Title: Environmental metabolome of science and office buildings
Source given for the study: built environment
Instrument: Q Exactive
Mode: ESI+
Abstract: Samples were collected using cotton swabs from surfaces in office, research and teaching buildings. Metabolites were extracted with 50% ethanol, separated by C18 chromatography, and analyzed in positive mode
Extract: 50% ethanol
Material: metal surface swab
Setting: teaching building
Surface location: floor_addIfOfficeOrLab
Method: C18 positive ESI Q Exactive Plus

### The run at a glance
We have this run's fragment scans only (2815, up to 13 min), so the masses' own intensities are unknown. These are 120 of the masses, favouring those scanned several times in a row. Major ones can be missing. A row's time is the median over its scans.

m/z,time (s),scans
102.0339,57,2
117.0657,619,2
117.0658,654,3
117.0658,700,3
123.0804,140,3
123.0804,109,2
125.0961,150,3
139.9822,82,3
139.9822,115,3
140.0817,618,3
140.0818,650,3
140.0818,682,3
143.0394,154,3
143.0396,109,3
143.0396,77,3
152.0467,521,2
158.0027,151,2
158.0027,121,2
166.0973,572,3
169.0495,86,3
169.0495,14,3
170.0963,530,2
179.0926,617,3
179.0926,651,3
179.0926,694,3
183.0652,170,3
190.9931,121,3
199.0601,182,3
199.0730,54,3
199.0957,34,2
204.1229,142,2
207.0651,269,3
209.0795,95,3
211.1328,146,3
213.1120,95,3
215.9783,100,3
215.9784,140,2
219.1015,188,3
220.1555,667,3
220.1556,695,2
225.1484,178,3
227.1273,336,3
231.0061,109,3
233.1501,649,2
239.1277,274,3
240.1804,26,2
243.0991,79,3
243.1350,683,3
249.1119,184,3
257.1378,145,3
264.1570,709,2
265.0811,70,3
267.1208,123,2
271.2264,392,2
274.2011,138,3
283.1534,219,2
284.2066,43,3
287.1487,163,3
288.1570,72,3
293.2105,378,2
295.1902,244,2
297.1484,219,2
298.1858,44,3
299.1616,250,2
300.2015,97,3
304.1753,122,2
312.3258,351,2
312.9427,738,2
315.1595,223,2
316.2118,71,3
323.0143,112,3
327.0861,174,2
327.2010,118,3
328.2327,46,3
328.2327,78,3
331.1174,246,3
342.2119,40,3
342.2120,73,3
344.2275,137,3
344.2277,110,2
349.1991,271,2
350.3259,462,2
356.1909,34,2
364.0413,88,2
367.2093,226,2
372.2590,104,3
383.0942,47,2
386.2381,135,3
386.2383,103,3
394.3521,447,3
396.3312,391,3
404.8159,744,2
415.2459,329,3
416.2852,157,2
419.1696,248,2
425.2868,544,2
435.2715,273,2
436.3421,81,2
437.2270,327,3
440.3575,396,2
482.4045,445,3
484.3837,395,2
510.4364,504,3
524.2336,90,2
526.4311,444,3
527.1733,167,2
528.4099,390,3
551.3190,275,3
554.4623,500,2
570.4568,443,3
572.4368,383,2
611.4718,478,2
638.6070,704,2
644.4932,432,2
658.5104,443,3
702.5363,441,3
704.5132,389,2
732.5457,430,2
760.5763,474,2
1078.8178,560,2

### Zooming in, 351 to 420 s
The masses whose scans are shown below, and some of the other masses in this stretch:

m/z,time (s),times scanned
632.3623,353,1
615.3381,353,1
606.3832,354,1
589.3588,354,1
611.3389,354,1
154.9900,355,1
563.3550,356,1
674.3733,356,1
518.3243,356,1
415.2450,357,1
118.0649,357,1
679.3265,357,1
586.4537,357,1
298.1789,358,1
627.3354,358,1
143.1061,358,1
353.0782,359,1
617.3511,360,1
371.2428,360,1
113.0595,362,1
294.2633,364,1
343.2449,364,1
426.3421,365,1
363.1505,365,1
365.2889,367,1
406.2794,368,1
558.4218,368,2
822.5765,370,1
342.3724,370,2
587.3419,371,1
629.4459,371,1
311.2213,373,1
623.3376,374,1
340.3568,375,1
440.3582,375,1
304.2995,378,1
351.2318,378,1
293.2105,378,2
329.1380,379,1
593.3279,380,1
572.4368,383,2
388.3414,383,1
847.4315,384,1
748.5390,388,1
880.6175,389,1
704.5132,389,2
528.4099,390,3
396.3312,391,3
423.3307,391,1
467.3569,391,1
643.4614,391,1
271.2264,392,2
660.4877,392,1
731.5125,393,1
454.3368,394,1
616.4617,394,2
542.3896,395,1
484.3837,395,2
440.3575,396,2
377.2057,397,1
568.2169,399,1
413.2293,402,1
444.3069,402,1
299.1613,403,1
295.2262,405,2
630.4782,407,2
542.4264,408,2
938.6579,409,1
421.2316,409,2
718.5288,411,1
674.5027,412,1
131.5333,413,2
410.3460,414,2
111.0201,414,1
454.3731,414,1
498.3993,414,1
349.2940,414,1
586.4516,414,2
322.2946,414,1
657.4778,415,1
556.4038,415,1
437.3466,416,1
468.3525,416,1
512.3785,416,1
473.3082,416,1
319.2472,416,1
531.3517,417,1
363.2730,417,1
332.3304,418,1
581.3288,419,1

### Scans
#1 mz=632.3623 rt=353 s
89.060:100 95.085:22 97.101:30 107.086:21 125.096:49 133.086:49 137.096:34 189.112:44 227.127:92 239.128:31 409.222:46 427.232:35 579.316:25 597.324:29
Best ion formula, uncertain: C31H54NO12+. This ion alone may not settle the call. Confidence 0.64.
Assigned peaks:
  89.060 = C4H9O2+
  95.085 = C7H11+
  97.101 = C7H13+
  107.086 = C8H11+
  125.096 = C8H13O+
  133.086 = C6H13O3+
  137.096 = C9H13O+
  189.112 = C9H17O4+
  227.127 = C12H19O4+
  239.128 = C13H19O4+
  409.222 = C22H33O7+
  427.232 = C22H35O8+
  579.316 = C31H47O10+

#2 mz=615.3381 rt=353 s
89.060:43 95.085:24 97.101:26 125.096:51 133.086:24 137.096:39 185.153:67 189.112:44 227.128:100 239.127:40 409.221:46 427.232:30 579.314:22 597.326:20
Likely formula C31H50O12 ([M+H]+, ion C31H51O12+). A better scan would help confirm this. Confidence 0.72.
Assigned peaks:
  89.060 = C4H9O2+
  95.085 = C7H11+
  97.101 = C7H13+
  125.096 = C8H13O+
  133.086 = C6H13O3+
  137.096 = C9H13O+
  185.153 = C11H21O2+
  189.112 = C9H17O4+
  227.128 = C12H19O4+
  239.127 = C13H19O4+
  409.221 = C22H33O7+
  427.232 = C22H35O8+
  579.314 = C31H47O10+
  597.326 = C31H49O11+

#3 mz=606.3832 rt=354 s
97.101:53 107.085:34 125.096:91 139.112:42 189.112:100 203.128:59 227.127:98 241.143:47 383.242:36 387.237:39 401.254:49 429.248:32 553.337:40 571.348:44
Best ion formula, uncertain: C30H56NO11+.
Assigned peaks:
  97.101 = C7H13+
  107.085 = C8H11+
  125.096 = C8H13O+
  139.112 = C9H15O+
  189.112 = C9H17O4+
  203.128 = C10H19O4+
  227.127 = C12H19O4+
  241.143 = C13H21O4+
  383.242 = C21H35O6+
  387.237 = C20H35O7+
  401.254 = C21H37O7+
  429.248 = C22H37O8+
  553.337 = C30H49O9+
  571.348 = C30H51O10+

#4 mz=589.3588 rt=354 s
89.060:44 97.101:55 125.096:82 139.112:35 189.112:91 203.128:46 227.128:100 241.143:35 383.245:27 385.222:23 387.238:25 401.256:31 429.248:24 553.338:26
Best ion formula, uncertain: C30H53O11+.
Assigned peaks:
  89.060 = C4H9O2+
  97.101 = C7H13+
  125.096 = C8H13O+
  139.112 = C9H15O+
  189.112 = C9H17O4+
  203.128 = C10H19O4+
  227.128 = C12H19O4+
  241.143 = C13H21O4+
  385.222 = C20H33O7+
  387.238 = C20H35O7+
  429.248 = C22H37O8+
  553.338 = C30H49O9+

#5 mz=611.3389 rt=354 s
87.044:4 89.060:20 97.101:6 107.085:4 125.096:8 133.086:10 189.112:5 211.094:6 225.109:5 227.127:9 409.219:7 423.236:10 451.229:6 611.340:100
Low-mass fragments fit 133.086 C6H13O3+, 125.096 C8H13O+, 107.085 C8H11+, 97.101 C7H13+, 89.060 C4H9O2+, 87.044 C4H7O2+.

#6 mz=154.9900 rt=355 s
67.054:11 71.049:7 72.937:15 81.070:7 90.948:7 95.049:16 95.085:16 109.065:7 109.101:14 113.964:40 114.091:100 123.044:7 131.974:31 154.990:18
Likely iron adduct ion: FeC4H7N2O+. A better scan would help confirm this. Confidence 0.94.

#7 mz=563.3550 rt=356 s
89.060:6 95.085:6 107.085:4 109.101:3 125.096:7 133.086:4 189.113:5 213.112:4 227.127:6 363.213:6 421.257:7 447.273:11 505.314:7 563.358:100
Likely formula C30H52O8 ([M+Na]+, ion C30H52NaO8+). Confidence 0.82.
Assigned peaks:
  95.085 = C7H11+
  107.085 = C8H11+
  109.101 = C8H13+
  125.096 = C8H13O+
  189.113 = C9H17O4+
  213.112 = C11H17O4+
  227.127 = C12H19O4+
  363.213 = C19H32NaO5+
  447.273 = C24H40NaO6+
  505.314 = C27H46NaO7+
  563.358 = precursor

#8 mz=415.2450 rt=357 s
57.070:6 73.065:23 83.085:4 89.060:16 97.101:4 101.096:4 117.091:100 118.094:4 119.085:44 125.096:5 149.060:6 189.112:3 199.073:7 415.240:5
Likely formula C18H39O8P ([M+H]+, ion C18H40O8P+). A better scan would help confirm this. Confidence 0.80.
Possible structures for C18H39O8P [M+H]+ (probability):
  0.19 bis(2-butoxyethyl) 2-(4-hydroxybutoxy)ethyl phosphate, CCCCOCCOP(=O)(OCCOCCCC)OCCOCCCCO
  0.81 none of these
Assigned peaks:
  57.070 = C4H9+
  73.065 = C4H9O+
  89.060 = C4H9O2+
  97.101 = C7H13+
  101.096 = C6H13O+
  117.091 = C6H13O2+
  119.085 = C9H11+
  125.096 = C8H13O+
  149.060 = C9H9O2+
  199.073 = C6H16O5P+

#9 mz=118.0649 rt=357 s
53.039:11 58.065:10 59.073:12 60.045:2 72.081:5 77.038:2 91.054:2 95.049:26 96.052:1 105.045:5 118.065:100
Ion formula C8H8N+; adduct and structure open.

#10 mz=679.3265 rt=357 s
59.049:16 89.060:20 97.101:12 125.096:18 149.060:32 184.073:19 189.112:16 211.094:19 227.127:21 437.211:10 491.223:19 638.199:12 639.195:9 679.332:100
Low-mass fragments fit 125.096 C8H13O+, 97.101 C7H13+, 89.060 C4H9O2+, 59.049 C3H7O+.

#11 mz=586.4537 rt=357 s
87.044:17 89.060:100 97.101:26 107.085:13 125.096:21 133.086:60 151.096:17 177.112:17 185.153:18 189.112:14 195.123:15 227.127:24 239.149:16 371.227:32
Likely formula C29H60O10 ([M+NH4]+, ion C29H64NO10+). Confidence 0.91.
Possible structures for C29H60O10 [M+NH4]+ (probability):
  0.11 CCCCCCCCCCCC(O)COCCOCCOCCOCCOCCOCCOCCOCCO (in silico)
  0.05 CCCCCCCCCCCOCCOCCOCCOCCOCCOCCOCCOCCOCCO
  0.84 none of these
Assigned peaks:
  87.044 = C4H7O2+
  89.060 = C4H9O2+
  97.101 = C7H13+
  107.085 = C8H11+
  125.096 = C8H13O+
  133.086 = C6H13O3+
  151.096 = C6H15O4+
  177.112 = C8H17O4+
  185.153 = C11H21O2+
  189.112 = C9H17O4+
  195.123 = C8H19O5+
  227.127 = C12H19O4+
  239.149 = C10H23O6+
  371.227 = C16H35O9+

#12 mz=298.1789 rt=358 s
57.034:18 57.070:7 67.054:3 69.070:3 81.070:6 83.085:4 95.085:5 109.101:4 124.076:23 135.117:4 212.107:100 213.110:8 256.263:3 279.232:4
Candidate ion formulas, none certain: C19H24NO2+ 0.25. Low-mass fragments fit 124.076 C7H10NO+, 95.085 C7H11+, 81.070 C6H9+, 57.070 C4H9+, 57.034 C3H5O+.

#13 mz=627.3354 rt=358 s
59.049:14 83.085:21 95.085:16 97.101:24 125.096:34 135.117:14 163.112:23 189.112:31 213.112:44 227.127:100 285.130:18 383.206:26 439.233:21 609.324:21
Candidate ion formulas, none certain: C32H51O12+ 0.52; C30H52NaO12+ 0.48. Assuming C32H51O12+: assigned ions: 609.324 C32H49O11+, 439.233 C23H35O8+, 383.206 C20H31O7+, 227.127 C12H19O4+, 213.112 C11H17O4+, 189.112 C9H17O4+, 163.112 C11H15O+, 135.117 C10H15+, 125.096 C8H13O+, 97.101 C7H13+, 95.085 C7H11+, 83.085 C6H11+, 59.049 C3H7O+. Neutral losses: H2O to 609.324.

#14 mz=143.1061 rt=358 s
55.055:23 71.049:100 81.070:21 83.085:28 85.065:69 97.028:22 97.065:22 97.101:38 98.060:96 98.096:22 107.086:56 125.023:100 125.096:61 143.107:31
Neutral losses: H2O to 125.096, 2 H2O to 107.086, CH2O2 to 97.101, C2H4O2 to 83.085. Low-mass fragments fit 125.096 C8H13O+, 98.096 C6H12N+, 98.060 C5H8NO+, 97.101 C7H13+, 97.065 C6H9O+, 85.065 C5H9O+, 83.085 C6H11+, 81.070 C6H9+, 71.049 C4H7O+, 55.055 C4H7+.

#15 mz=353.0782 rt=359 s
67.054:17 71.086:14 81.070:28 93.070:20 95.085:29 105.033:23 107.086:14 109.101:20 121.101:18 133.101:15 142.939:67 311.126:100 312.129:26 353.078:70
Likely formula C18H18O5 ([M+K]+, ion C18H18KO5+). A better scan would help confirm this. Confidence 0.72.
Assigned peaks:
  67.054 = C5H7+
  71.086 = C5H11+
  81.070 = C6H9+
  93.070 = C7H9+
  95.085 = C7H11+
  105.033 = C7H5O+
  107.086 = C8H11+
  109.101 = C8H13+
  121.101 = C9H13+
  133.101 = C10H13+
  142.939 = C2KO5+
  353.078 = precursor

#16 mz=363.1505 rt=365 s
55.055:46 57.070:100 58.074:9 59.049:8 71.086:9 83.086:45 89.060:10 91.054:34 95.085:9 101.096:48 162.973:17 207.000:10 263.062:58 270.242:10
Candidate ion formulas, none certain: C23H24O2P+ 0.62. Low-mass fragments fit 101.096 C6H13O+, 95.085 C7H11+, 91.054 C7H7+, 89.060 C4H9O2+, 83.086 C6H11+, 71.086 C5H11+, 59.049 C3H7O+, 57.070 C4H9+, 55.055 C4H7+.

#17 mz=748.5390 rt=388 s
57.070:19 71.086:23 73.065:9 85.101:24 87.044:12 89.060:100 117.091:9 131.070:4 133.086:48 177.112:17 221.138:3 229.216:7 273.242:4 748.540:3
[M+NH4]+ of C36H74O14; a weak lead is CCCCCCCCCCOCCOCCOCCOCCOCCOCCOCCOCCOCCOCCOCCOCCOCCO or something close to it. Confidence 0.60. Likely class: Organooxygen compounds.
Assigned peaks:
  57.070 = C4H9+
  71.086 = C5H11+
  73.065 = C4H9O+
  85.101 = C6H13+
  87.044 = C4H7O2+
  89.060 = C4H9O2+
  117.091 = C6H13O2+
  133.086 = C6H13O3+
  177.112 = C8H17O4+
  229.216 = C14H29O2+
  273.242 = C16H33O3+
  748.540 = precursor

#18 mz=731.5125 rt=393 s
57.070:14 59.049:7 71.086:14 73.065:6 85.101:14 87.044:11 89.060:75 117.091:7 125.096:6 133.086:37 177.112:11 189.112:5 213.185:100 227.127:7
Comes out with scan 17, and the two masses fit one molecule, C36H74O14, as [M+NH4]+ there and [M+H]+ here. That would make the ion C36H75O14+.
Assigned peaks:
  57.070 = C4H9+
  59.049 = C3H7O+
  71.086 = C5H11+
  73.065 = C4H9O+
  85.101 = C6H13+
  87.044 = C4H7O2+
  89.060 = C4H9O2+
  117.091 = C6H13O2+
  125.096 = C8H13O+
  133.086 = C6H13O3+
  177.112 = C8H17O4+
  189.112 = C9H17O4+
  213.185 = C13H25O2+
  227.127 = C12H19O4+

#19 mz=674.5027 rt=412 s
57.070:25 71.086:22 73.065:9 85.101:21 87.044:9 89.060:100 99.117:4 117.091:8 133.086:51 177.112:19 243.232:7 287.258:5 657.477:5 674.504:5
[M+NH4]+ of C33H68O12; a weak lead is CCCCCCCCCCCOCCOCCOCCOCCOCCOCCOCCOCCOCCOCCOCCO or something close to it. Confidence 0.65. Likely class: Organooxygen compounds.
Assigned peaks:
  57.070 = C4H9+
  71.086 = C5H11+
  73.065 = C4H9O+
  85.101 = C6H13+
  87.044 = C4H7O2+
  89.060 = C4H9O2+
  99.117 = C7H15+
  117.091 = C6H13O2+
  133.086 = C6H13O3+
  177.112 = C8H17O4+
  243.232 = C15H31O2+
  287.258 = C17H35O3+
  657.477 = C33H69O12+
  674.504 = precursor

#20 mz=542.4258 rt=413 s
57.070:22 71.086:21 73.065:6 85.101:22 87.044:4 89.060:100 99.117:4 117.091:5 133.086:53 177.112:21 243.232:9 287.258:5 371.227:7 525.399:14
[M+NH4]+ of C27H56O9; a weak lead is CCCCCCCCCCCOCCOCCOCCOCCOCCOCCOCCOCCO or something close to it. Confidence 0.60. Likely class: Organooxygen compounds.
Assigned peaks:
  57.070 = C4H9+
  71.086 = C5H11+
  73.065 = C4H9O+
  85.101 = C6H13+
  87.044 = C4H7O2+
  89.060 = C4H9O2+
  99.117 = C7H15+
  117.091 = C6H13O2+
  133.086 = C6H13O3+
  177.112 = C8H17O4+
  243.232 = C15H31O2+
  287.258 = C17H35O3+
  371.227 = C16H35O9+
  525.399 = C27H57O9+

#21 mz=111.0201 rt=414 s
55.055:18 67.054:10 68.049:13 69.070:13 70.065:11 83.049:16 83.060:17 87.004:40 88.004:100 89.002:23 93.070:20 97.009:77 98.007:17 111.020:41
Unassigned.

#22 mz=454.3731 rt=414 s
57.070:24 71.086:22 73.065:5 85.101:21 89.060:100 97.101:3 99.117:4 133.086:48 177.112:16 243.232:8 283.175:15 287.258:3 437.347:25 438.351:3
[M+NH4]+ of C23H48O7; a weak lead is CCCCCCCCCCCOCCOCCOCCOCCOCCOCCO or something close to it. Confidence 0.67. Likely class: Organooxygen compounds.
Assigned peaks:
  57.070 = C4H9+
  71.086 = C5H11+
  73.065 = C4H9O+
  85.101 = C6H13+
  89.060 = C4H9O2+
  99.117 = C7H15+
  133.086 = C6H13O3+
  177.112 = C8H17O4+
  243.232 = C15H31O2+
  283.175 = C12H27O7+
  437.347 = C23H49O7+

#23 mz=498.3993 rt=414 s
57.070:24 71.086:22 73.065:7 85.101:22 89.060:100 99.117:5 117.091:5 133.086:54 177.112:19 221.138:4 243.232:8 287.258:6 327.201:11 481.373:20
[M+NH4]+ of C25H52O8; a weak lead is CCCCCCCCCCCOCCOCCOCCOCCOCCOCCOCCO or something close to it. Confidence 0.54. Likely class: Organooxygen compounds.
Assigned peaks:
  57.070 = C4H9+
  71.086 = C5H11+
  73.065 = C4H9O+
  85.101 = C6H13+
  89.060 = C4H9O2+
  99.117 = C7H15+
  117.091 = C6H13O2+
  133.086 = C6H13O3+
  177.112 = C8H17O4+
  243.232 = C15H31O2+
  327.201 = C14H31O8+
  481.373 = C25H53O8+

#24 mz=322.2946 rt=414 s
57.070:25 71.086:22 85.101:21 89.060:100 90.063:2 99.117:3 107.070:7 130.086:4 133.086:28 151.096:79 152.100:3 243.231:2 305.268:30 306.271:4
[M+NH4]+ of C17H36O4; probably 2-[2-(2-undecoxyethoxy)ethoxy]ethanol, CCCCCCCCCCCOCCOCCOCCO or a near isomer. Confidence 0.72. Likely class: Organooxygen compounds.
Assigned peaks:
  57.070 = C4H9+
  71.086 = C5H11+
  85.101 = C6H13+
  107.070 = C4H11O3+
  151.096 = C6H15O4+
  305.268 = C17H37O4+

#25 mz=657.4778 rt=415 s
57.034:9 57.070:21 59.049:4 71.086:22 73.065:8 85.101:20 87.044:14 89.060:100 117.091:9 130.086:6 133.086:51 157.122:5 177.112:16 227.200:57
Appears at about the same time as scan 19, and the two masses fit one molecule, C33H68O12, as [M+NH4]+ there and [M+H]+ here. The ion is then C33H69O12+.
Assigned peaks:
  57.034 = C3H5O+
  57.070 = C4H9+
  71.086 = C5H11+
  73.065 = C4H9O+
  85.101 = C6H13+
  87.044 = C4H7O2+
  89.060 = C4H9O2+
  117.091 = C6H13O2+
  133.086 = C6H13O3+
  157.122 = C9H17O2+
  177.112 = C8H17O4+
  227.200 = C14H27O2+

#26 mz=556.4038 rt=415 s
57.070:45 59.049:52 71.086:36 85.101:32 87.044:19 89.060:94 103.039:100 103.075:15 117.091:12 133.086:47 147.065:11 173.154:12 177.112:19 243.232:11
Likely formula C27H54O10 ([M+NH4]+, ion C27H58NO10+). A better scan would help confirm this. Confidence 0.91.
Assigned peaks:
  57.070 = C4H9+
  59.049 = C3H7O+
  71.086 = C5H11+
  85.101 = C6H13+
  87.044 = C4H7O2+
  89.060 = C4H9O2+
  103.039 = C4H7O3+
  103.075 = C5H11O2+
  117.091 = C6H13O2+
  133.086 = C6H13O3+
  147.065 = C6H11O4+
  173.154 = C10H21O2+
  177.112 = C8H17O4+
  243.232 = C15H31O2+

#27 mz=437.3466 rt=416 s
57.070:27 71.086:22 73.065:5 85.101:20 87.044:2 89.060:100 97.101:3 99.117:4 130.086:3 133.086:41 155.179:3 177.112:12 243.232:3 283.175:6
Comes out with scan 22, and together they fit one molecule, C23H48O7, as [M+NH4]+ there and [M+H]+ here. [M+H]+ of C23H48O7; a weak lead is CCCCCCCCCCCOCCOCCOCCOCCOCCOCCO or something close to it. Confidence 0.60. Likely class: Organooxygen compounds.
Assigned peaks:
  57.070 = C4H9+
  71.086 = C5H11+
  73.065 = C4H9O+
  85.101 = C6H13+
  89.060 = C4H9O2+
  133.086 = C6H13O3+
  177.112 = C8H17O4+
  283.175 = C12H27O7+

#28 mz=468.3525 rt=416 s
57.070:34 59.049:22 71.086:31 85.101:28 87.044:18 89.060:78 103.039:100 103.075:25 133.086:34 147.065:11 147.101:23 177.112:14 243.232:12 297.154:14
[M+NH4]+ of C23H46O8; a weak lead is CCCCCCCCCCCOCCOCCOCCOCCOCCOCC(=O)O or something close to it. Confidence 0.56.
Assigned peaks:
  57.070 = C4H9+
  59.049 = C3H7O+
  71.086 = C5H11+
  85.101 = C6H13+
  87.044 = C4H7O2+
  89.060 = C4H9O2+
  103.039 = C4H7O3+
  103.075 = C5H11O2+
  133.086 = C6H13O3+
  147.065 = C6H11O4+
  147.101 = C7H15O3+
  177.112 = C8H17O4+
  243.232 = C15H31O2+
  297.154 = C12H25O8+

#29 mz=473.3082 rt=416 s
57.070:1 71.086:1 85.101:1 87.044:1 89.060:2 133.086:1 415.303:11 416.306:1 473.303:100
Appears at about the same time as scan 28, and the two masses fit one molecule, C23H46O8, as [M+NH4]+ there and [M+Na]+ here. From this scan alone: Candidate ion formulas, none certain: C23H46NaO8+ 0.49; C29H45O3S+ 0.32. Low-mass fragments fit 133.086 C6H13O3+, 89.060 C4H9O2+, 85.101 C6H13+, 71.086 C5H11+, 57.070 C4H9+.

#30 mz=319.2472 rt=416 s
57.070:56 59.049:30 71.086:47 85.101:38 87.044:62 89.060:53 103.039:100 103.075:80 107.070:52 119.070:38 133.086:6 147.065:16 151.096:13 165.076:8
Best ion formula, uncertain: C17H35O5+. This ion alone may not settle the call. Confidence 0.79.
Assigned peaks:
  57.070 = C4H9+
  59.049 = C3H7O+
  71.086 = C5H11+
  85.101 = C6H13+
  87.044 = C4H7O2+
  103.039 = C4H7O3+
  103.075 = C5H11O2+
  107.070 = C4H11O3+
  119.070 = C5H11O3+
  147.065 = C6H11O4+
  151.096 = C6H15O4+
  165.076 = C6H13O5+

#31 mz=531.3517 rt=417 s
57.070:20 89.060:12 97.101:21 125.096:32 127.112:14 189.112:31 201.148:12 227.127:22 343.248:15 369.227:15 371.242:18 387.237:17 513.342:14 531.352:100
Best ion formula, uncertain: C28H51O9+.
Assigned peaks:
  57.070 = C4H9+
  89.060 = C4H9O2+
  97.101 = C7H13+
  125.096 = C8H13O+
  127.112 = C8H15O+
  189.112 = C9H17O4+
  201.148 = C11H21O3+
  227.127 = C12H19O4+
  343.248 = C19H35O5+
  369.227 = C20H33O6+
  371.242 = C20H35O6+
  387.237 = C20H35O7+
  513.342 = C28H49O8+
  531.352 = precursor

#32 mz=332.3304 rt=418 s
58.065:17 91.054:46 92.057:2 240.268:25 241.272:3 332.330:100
[M]+ of C23H42N; probably Benzyl-dimethyl-tetradecylammonium, CCCCCCCCCCCCCC[N+](C)(C)Cc1ccccc1 or a near isomer. Confidence 0.84. Likely class: Benzene and substituted derivatives.
Assigned peaks:
  58.065 = C3H8N+
  91.054 = C7H7+
  240.268 = C16H34N+
  332.330 = precursor

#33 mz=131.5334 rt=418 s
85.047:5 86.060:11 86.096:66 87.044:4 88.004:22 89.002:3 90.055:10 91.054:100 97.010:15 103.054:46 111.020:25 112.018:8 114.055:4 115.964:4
No annotation.

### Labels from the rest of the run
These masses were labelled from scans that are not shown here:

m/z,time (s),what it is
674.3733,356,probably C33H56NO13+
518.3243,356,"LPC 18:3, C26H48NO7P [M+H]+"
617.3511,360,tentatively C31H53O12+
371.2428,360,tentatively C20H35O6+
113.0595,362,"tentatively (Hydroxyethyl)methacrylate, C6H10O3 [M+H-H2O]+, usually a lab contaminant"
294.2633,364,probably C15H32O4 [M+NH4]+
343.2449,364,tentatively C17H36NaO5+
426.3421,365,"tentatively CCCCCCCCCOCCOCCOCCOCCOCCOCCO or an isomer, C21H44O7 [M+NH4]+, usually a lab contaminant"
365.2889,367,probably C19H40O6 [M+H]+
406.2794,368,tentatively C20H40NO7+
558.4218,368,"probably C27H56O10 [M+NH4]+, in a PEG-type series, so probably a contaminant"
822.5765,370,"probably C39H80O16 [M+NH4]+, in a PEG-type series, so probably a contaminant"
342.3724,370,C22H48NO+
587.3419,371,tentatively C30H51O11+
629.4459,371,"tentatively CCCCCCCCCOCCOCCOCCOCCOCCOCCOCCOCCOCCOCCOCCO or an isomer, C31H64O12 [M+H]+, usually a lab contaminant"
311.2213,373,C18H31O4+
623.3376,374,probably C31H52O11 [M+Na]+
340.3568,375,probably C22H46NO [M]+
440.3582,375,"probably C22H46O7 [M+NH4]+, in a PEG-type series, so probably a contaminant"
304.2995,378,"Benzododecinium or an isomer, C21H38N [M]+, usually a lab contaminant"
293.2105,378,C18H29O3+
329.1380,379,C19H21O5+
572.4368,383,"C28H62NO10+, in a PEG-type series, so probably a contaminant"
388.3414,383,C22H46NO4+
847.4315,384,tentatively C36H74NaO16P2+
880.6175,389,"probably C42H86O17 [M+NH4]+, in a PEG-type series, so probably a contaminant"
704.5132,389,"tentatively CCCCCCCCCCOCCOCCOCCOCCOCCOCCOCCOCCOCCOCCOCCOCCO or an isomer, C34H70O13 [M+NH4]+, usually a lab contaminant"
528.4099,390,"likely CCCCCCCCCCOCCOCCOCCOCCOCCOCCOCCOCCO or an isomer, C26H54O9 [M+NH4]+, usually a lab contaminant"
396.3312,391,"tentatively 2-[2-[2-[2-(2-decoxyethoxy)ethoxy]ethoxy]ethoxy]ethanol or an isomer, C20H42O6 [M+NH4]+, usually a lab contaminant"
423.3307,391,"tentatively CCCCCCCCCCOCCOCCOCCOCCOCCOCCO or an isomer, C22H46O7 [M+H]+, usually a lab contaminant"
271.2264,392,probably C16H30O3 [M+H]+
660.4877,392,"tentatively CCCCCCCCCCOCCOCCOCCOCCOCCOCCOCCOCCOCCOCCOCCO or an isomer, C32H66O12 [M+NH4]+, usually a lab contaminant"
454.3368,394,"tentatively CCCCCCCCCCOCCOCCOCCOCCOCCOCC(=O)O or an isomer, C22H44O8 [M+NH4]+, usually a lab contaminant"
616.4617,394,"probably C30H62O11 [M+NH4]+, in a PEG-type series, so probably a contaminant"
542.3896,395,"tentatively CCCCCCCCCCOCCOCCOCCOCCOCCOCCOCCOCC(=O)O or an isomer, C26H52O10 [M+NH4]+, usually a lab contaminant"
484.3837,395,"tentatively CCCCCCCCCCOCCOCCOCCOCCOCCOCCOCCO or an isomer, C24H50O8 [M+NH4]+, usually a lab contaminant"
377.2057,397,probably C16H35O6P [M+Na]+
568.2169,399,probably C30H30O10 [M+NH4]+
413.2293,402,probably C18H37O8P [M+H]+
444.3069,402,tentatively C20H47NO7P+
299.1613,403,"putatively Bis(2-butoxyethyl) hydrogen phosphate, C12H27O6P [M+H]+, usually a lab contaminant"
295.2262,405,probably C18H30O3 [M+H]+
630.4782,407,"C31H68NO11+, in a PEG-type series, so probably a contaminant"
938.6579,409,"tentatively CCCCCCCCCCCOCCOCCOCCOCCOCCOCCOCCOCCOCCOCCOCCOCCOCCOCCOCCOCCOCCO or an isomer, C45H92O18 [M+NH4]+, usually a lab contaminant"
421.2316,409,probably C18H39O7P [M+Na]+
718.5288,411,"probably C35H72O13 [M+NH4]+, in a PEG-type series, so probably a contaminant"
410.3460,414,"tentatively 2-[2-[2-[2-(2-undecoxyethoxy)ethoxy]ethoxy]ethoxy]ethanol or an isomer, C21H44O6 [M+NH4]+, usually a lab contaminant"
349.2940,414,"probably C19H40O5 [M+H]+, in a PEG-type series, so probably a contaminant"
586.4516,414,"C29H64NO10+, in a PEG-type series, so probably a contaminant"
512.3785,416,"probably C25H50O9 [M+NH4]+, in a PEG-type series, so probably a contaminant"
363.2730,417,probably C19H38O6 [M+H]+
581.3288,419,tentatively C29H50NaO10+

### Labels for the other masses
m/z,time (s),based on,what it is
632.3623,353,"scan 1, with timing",probably [M+NH4]+ of the molecule that gives 615.3381 (C31H50O12)
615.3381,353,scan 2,probably C31H50O12 [M+H]+
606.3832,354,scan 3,tentatively C30H56NO11+
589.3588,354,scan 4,tentatively C30H53O11+
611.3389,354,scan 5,no label
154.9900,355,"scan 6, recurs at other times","probably an iron adduct ion (perhaps background, or a peak's tail)"
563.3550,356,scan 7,probably C30H52O8 [M+Na]+
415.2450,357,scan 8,probably C18H39O8P [M+H]+
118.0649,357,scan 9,probably C8H8N+
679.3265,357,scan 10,no label
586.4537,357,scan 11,probably C29H60O10 [M+NH4]+
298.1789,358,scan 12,no label
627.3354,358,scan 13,no label
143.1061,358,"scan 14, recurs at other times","no label (perhaps background, or a peak's tail)"
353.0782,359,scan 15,probably C18H18O5 [M+K]+
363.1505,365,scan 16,no label
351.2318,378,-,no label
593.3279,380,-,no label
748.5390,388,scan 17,"tentatively CCCCCCCCCCOCCOCCOCCOCCOCCOCCOCCOCCOCCOCCOCCOCCOCCO or an isomer, C36H74O14 [M+NH4]+, usually a lab contaminant"
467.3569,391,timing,"probably [M+H]+ of the molecule that gives 484.3837 (tentatively CCCCCCCCCCOCCOCCOCCOCCOCCOCCOCCO or an isomer), usually a lab contaminant"
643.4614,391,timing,"probably [M+H]+ of the molecule that gives 660.4877 (tentatively CCCCCCCCCCOCCOCCOCCOCCOCCOCCOCCOCCOCCOCCOCCO or an isomer), usually a lab contaminant"
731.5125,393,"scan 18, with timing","probably [M+H]+ of the molecule that gives 748.5390 (C36H74O14), usually a lab contaminant"
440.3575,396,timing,"probably [M+NH4]+ of the molecule that gives 423.3307 (tentatively CCCCCCCCCCOCCOCCOCCOCCOCCOCCO or an isomer), usually a lab contaminant"
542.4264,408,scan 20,"tentatively CCCCCCCCCCCOCCOCCOCCOCCOCCOCCOCCOCCO or an isomer, C27H56O9 [M+NH4]+, usually a lab contaminant"
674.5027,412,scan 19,"tentatively CCCCCCCCCCCOCCOCCOCCOCCOCCOCCOCCOCCOCCOCCOCCO or an isomer, C33H68O12 [M+NH4]+, usually a lab contaminant"
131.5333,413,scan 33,no label
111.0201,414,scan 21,no label
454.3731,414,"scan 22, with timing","probably [M+NH4]+ of the molecule that gives 437.3466 (tentatively CCCCCCCCCCCOCCOCCOCCOCCOCCOCCO or an isomer), usually a lab contaminant"
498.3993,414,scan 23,"tentatively CCCCCCCCCCCOCCOCCOCCOCCOCCOCCOCCO or an isomer, C25H52O8 [M+NH4]+, usually a lab contaminant"
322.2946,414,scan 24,"likely 2-[2-(2-undecoxyethoxy)ethoxy]ethanol or an isomer, C17H36O4 [M+NH4]+, usually a lab contaminant"
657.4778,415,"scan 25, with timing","probably [M+H]+ of the molecule that gives 674.5027 (C33H68O12), usually a lab contaminant"
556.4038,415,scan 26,"probably C27H54O10 [M+NH4]+, in a PEG-type series, so probably a contaminant"
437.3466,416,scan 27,"tentatively CCCCCCCCCCCOCCOCCOCCOCCOCCOCCO or an isomer, C23H48O7 [M+H]+, usually a lab contaminant"
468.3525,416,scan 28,"tentatively CCCCCCCCCCCOCCOCCOCCOCCOCCOCC(=O)O or an isomer, C23H46O8 [M+NH4]+, usually a lab contaminant"
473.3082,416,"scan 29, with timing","probably [M+Na]+ of the molecule that gives 468.3525 (tentatively CCCCCCCCCCCOCCOCCOCCOCCOCCOCC(=O)O or an isomer), usually a lab contaminant"
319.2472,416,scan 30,tentatively C17H35O5+
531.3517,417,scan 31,tentatively C28H51O9+
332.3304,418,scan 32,"likely Benzyl-dimethyl-tetradecylammonium or an isomer, C23H42N [M]+, usually a lab contaminant"

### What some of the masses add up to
- At 353 s, 2 masses probably come from one molecule, C31H50O12: 615.3381 [M+H]+ and 632.3623 [M+NH4]+.
- At 388 s, 2 masses probably come from one molecule, tentatively CCCCCCCCCCOCCOCCOCCOCCOCCOCCOCCOCCOCCOCCOCCOCCOCCO or an isomer (C36H74O14), usually a lab contaminant: 748.5390 [M+NH4]+ and 731.5125 [M+H]+.
- At 391 s, 2 masses probably come from one molecule, tentatively CCCCCCCCCCOCCOCCOCCOCCOCCOCCO or an isomer (C22H46O7), usually a lab contaminant: 423.3307 [M+H]+ and 440.3575 [M+NH4]+.
- At 392 s, 2 masses probably come from one molecule, tentatively CCCCCCCCCCOCCOCCOCCOCCOCCOCCOCCOCCOCCOCCOCCO or an isomer (C32H66O12), usually a lab contaminant: 660.4877 [M+NH4]+ and 643.4614 [M+H]+.
- At 395 s, 2 masses probably come from one molecule, tentatively CCCCCCCCCCOCCOCCOCCOCCOCCOCCOCCO or an isomer (C24H50O8), usually a lab contaminant: 484.3837 [M+NH4]+ and 467.3569 [M+H]+.
- At 412 s, 2 masses probably come from one molecule, tentatively CCCCCCCCCCCOCCOCCOCCOCCOCCOCCOCCOCCOCCOCCOCCO or an isomer (C33H68O12), usually a lab contaminant: 674.5027 [M+NH4]+ and 657.4778 [M+H]+.
- At 416 s, 2 masses probably come from one molecule, tentatively CCCCCCCCCCCOCCOCCOCCOCCOCCOCCO or an isomer (C23H48O7), usually a lab contaminant: 437.3466 [M+H]+ and 454.3731 [M+NH4]+.
- At 416 s, 2 masses probably come from one molecule, tentatively CCCCCCCCCCCOCCOCCOCCOCCOCCOCC(=O)O or an isomer (C23H46O8), usually a lab contaminant: 468.3525 [M+NH4]+ and 473.3082 [M+Na]+.